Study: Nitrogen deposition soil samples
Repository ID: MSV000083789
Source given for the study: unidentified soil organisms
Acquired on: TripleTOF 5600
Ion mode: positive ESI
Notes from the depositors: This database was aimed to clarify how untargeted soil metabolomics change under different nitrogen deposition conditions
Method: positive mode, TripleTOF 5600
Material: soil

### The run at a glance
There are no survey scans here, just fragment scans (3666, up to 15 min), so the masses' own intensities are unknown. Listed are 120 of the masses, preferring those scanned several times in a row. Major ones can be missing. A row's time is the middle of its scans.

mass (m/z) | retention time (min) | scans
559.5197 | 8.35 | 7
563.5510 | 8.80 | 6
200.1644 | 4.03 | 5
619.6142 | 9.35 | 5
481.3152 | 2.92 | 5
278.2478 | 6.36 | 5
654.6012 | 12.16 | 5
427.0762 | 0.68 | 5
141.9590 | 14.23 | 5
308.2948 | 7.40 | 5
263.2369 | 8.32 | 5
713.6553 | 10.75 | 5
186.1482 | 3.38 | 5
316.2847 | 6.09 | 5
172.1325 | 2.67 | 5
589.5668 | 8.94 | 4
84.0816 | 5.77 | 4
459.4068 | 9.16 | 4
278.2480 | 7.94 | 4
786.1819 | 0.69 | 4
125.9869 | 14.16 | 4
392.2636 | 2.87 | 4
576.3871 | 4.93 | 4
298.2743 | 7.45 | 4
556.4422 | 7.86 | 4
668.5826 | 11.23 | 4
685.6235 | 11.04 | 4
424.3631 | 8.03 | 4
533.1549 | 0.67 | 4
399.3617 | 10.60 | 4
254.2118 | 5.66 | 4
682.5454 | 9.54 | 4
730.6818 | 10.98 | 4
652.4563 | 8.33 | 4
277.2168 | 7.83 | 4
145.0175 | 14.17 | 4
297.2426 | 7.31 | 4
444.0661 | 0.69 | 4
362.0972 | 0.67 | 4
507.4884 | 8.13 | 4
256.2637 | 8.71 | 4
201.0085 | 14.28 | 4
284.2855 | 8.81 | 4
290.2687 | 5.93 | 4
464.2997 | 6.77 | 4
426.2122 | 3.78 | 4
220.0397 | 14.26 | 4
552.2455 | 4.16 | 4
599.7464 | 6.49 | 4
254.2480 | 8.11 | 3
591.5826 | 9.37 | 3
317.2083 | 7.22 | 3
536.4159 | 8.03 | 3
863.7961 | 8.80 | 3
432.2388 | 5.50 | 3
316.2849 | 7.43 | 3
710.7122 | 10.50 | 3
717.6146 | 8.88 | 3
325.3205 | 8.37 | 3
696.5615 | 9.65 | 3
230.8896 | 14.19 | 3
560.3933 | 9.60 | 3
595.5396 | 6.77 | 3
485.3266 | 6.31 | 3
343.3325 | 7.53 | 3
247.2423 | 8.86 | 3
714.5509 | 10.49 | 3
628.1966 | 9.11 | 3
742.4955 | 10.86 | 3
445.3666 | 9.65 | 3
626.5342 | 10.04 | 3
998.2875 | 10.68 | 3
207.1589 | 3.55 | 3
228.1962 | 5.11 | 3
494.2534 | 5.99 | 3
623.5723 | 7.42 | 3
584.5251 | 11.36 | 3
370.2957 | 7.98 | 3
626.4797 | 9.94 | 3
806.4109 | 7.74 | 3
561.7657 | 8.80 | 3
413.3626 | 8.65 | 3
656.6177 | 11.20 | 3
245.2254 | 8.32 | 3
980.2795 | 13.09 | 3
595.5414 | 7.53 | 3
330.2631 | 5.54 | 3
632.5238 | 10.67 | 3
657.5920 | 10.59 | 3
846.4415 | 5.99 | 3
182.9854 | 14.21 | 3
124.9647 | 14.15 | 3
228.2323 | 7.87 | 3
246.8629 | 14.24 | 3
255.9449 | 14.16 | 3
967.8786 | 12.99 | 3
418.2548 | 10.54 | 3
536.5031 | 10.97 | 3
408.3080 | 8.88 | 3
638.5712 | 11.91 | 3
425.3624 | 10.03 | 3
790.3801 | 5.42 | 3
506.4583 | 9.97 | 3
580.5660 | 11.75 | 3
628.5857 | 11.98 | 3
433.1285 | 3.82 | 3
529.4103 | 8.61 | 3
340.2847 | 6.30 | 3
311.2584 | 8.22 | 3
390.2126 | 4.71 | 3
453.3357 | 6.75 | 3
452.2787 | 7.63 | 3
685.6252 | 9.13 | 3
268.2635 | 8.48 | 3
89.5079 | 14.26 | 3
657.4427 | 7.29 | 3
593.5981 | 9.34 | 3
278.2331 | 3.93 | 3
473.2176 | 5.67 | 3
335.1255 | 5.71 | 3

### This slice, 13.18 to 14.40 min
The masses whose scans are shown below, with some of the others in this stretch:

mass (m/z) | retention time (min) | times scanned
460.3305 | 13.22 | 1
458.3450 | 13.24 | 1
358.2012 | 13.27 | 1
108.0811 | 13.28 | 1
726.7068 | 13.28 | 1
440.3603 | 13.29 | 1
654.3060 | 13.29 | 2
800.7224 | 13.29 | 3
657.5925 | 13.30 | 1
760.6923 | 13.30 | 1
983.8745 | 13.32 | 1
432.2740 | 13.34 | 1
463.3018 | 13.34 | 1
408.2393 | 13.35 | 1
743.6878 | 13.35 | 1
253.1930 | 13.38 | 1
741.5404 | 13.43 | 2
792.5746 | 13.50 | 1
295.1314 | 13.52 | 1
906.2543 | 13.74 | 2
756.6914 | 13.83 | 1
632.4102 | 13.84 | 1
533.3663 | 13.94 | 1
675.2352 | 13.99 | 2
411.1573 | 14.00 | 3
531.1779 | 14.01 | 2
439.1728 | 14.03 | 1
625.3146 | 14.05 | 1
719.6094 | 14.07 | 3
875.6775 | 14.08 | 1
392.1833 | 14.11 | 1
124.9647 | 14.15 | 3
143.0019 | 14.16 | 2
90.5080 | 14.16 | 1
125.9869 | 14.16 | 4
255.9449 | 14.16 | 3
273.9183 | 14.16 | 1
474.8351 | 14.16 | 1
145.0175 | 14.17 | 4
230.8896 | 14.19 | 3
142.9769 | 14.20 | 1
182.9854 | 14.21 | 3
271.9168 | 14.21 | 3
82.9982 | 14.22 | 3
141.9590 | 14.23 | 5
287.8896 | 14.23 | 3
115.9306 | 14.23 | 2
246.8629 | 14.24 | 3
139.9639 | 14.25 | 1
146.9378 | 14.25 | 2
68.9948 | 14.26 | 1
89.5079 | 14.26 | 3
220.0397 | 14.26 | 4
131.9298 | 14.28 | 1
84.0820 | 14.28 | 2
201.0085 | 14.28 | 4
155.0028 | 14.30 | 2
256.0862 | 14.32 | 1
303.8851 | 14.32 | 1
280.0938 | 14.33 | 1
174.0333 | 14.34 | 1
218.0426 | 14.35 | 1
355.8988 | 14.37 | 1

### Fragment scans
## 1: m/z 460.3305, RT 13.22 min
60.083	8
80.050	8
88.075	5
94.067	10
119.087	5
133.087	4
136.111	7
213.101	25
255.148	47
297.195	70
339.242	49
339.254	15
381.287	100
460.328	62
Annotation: Low-mass fragments fit 88.075 C4H10NO+, 80.050 C5H6N+.

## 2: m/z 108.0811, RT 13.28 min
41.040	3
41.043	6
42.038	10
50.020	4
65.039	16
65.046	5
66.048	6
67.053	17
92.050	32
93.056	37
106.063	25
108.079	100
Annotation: [M+H]+ of 2,6-Dimethylpyridine (C7H9N); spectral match. c1ccc(C)nc1C. (Pyridines and derivatives).
Peak formulas, by exact mass:
  92.050 C6H6N+ (loss of CH4)
  65.039 C5H5+ (loss of C2H5N)

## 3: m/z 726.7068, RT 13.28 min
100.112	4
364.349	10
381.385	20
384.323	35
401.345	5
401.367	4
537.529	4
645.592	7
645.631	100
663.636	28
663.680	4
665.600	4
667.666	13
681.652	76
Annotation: Losses from the precursor: C2H7N to 681.652. Ranked ion formulas (unconfirmed): C49H92NO2+ 0.23.

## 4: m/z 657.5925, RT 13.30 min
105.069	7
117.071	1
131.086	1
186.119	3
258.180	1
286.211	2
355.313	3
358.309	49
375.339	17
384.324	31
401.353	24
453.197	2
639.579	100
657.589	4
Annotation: Likely formula C42H76N2O3 ([M+H]+, ion C42H77N2O3+). Confidence 0.85. Class: Fatty Acyls.
Peak formulas, by exact mass:
  657.589 precursor
  639.579 C42H75N2O2+ (loss of H2O)
  401.353 C26H45N2O+
  384.324 C26H42NO+
  375.339 C24H43N2O+
  358.309 C24H40NO+
  105.069 C8H9+

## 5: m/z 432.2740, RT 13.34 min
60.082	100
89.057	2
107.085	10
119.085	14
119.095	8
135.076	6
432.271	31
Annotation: The ion is C25H38NO5+. This ion alone may not settle the call.

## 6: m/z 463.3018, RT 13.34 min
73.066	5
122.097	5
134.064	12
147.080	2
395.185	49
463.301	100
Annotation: Ion formula probably C25H44NaO6+. This ion alone may not settle the call.

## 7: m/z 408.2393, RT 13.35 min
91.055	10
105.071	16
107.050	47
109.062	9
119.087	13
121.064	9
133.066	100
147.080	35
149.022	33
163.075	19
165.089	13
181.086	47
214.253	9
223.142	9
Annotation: Likely formula C22H30O6 ([M+NH4]+, ion C22H34NO6+). Confidence 0.98.
Peak formulas, by exact mass:
  181.086 C10H13O3+
  163.075 C10H11O2+
  149.022 C8H5O3+
  147.080 C10H11O+
  133.066 C9H9O+
  121.064 C8H9O+
  107.050 C7H7O+
  105.071 C8H9+
  91.055 C7H7+

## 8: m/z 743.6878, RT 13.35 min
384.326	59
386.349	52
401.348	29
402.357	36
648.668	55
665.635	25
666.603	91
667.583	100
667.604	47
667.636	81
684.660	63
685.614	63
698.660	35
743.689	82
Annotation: Ranked ion formulas (unconfirmed): C44H91N2O6+ 0.25.

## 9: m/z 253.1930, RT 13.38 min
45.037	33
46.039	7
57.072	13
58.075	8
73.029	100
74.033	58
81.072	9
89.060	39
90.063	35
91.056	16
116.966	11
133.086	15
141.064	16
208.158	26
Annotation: Low-mass fragments fit 89.060 C4H9O2+, 73.029 C3H5O2+.

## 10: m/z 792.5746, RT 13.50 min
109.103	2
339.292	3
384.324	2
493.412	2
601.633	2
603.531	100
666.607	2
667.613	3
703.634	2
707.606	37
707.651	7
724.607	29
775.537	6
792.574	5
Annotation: phosphatidylglycerol (or its isomer BMP); PG 36:2; C42H79O10P; [M+NH4]+.
Peak formulas, by exact mass:
  792.574 precursor
  603.531 C39H71O4+

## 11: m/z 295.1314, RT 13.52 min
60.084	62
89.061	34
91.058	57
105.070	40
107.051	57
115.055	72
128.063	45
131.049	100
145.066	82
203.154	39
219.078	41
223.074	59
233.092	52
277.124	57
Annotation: Low-mass fragments fit 115.055 C9H7+, 105.070 C8H9+, 89.061 C4H9O2+.

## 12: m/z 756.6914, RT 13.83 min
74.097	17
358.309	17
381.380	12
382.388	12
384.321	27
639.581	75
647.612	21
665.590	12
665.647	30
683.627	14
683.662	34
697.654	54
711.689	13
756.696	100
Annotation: Low-mass fragments fit 74.097 C4H12N+.

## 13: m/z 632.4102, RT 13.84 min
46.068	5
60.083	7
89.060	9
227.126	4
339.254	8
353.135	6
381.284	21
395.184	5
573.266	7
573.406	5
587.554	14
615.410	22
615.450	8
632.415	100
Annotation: Low-mass fragments fit 89.060 C4H9O2+.

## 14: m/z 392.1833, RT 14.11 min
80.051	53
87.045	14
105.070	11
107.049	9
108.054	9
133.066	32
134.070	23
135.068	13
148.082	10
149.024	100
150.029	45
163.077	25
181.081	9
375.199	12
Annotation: Low-mass fragments fit 105.070 C8H9+, 87.045 C4H7O2+, 80.051 C5H6N+.

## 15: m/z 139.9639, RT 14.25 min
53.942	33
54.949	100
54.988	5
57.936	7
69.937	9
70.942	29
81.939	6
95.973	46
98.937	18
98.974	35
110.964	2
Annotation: Likely inorganic or metal-containing ion. Confidence 0.80.

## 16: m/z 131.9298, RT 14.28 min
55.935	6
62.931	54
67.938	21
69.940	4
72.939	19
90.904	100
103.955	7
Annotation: Likely inorganic or metal-containing ion. Confidence 0.80.

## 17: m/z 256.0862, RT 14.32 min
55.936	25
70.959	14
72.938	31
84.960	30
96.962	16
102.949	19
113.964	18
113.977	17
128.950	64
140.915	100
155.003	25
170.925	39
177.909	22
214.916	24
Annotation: Unassigned.

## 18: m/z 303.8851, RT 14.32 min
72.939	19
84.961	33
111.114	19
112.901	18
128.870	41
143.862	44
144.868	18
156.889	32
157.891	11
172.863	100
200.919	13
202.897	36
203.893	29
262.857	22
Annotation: Likely inorganic or metal-containing ion. Confidence 0.80.

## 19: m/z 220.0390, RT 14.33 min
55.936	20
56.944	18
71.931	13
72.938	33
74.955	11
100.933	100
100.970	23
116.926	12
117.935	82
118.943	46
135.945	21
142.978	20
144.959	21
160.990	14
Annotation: Likely inorganic or metal-containing ion. Confidence 0.80.

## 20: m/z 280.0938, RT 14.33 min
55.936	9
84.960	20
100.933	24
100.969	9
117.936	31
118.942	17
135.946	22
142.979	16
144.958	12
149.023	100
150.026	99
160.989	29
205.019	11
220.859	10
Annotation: No confident match or formula.

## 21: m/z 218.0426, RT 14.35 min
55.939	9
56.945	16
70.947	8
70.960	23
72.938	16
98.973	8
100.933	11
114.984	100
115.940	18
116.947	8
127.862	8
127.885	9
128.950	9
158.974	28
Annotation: Likely inorganic or metal-containing ion. Confidence 0.80.

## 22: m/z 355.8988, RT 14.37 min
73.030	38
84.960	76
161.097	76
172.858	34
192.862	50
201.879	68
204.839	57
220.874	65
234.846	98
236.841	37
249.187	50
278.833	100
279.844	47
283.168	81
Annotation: Low-mass fragments fit 73.030 C3H5O2+.

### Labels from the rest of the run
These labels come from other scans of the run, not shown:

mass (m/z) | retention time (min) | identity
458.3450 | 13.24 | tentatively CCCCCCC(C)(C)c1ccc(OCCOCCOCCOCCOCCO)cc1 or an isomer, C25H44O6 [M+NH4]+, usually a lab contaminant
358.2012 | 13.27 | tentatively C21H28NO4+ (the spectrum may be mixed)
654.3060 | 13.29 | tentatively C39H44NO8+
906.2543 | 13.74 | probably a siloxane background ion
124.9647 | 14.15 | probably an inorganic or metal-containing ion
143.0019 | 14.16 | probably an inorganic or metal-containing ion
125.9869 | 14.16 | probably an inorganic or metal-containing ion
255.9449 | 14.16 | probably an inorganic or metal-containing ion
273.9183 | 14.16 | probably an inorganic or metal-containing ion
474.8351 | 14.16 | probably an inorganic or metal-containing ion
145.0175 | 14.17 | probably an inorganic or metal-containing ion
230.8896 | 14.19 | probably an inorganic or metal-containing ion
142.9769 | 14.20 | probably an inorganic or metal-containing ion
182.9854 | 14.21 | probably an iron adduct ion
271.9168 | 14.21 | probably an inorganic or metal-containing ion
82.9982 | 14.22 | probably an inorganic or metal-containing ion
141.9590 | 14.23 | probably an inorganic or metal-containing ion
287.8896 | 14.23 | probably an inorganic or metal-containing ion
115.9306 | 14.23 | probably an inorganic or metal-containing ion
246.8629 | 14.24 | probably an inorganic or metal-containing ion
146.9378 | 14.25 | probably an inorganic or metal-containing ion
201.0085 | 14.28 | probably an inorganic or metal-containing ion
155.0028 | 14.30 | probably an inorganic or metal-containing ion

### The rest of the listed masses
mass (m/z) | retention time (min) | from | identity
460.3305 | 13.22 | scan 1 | unassigned
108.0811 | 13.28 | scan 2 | putatively 2,6-Dimethylpyridine, C7H9N [M+H]+, usually a lab contaminant
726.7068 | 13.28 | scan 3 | unassigned
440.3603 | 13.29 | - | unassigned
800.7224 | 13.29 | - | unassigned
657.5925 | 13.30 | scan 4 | probably C42H76N2O3 [M+H]+
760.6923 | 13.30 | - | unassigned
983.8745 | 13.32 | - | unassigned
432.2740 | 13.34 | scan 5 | probably C25H38NO5+
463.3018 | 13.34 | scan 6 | tentatively C25H44NaO6+
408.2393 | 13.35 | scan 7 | probably C22H30O6 [M+NH4]+
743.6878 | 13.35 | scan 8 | unassigned
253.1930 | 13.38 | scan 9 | unassigned
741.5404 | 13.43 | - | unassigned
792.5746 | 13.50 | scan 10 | PG 36:2 or its isomer BMP, C42H79O10P [M+NH4]+
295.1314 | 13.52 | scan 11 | unassigned
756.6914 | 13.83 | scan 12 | unassigned
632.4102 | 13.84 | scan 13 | unassigned
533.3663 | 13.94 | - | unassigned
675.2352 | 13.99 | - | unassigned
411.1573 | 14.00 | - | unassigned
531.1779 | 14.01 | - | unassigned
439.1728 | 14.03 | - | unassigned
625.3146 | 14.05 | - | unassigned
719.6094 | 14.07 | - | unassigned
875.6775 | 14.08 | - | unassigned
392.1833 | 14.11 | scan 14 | unassigned
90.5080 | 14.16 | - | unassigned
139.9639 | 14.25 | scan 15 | probably an inorganic or metal-containing ion
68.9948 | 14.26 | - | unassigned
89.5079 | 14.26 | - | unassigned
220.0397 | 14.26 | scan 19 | probably an inorganic or metal-containing ion
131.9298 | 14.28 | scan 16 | probably an inorganic or metal-containing ion
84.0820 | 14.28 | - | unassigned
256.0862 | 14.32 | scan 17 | unassigned
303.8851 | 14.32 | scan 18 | probably an inorganic or metal-containing ion
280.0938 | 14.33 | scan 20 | unassigned
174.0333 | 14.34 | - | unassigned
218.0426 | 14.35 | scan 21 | probably an inorganic or metal-containing ion
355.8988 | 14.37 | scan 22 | unassigned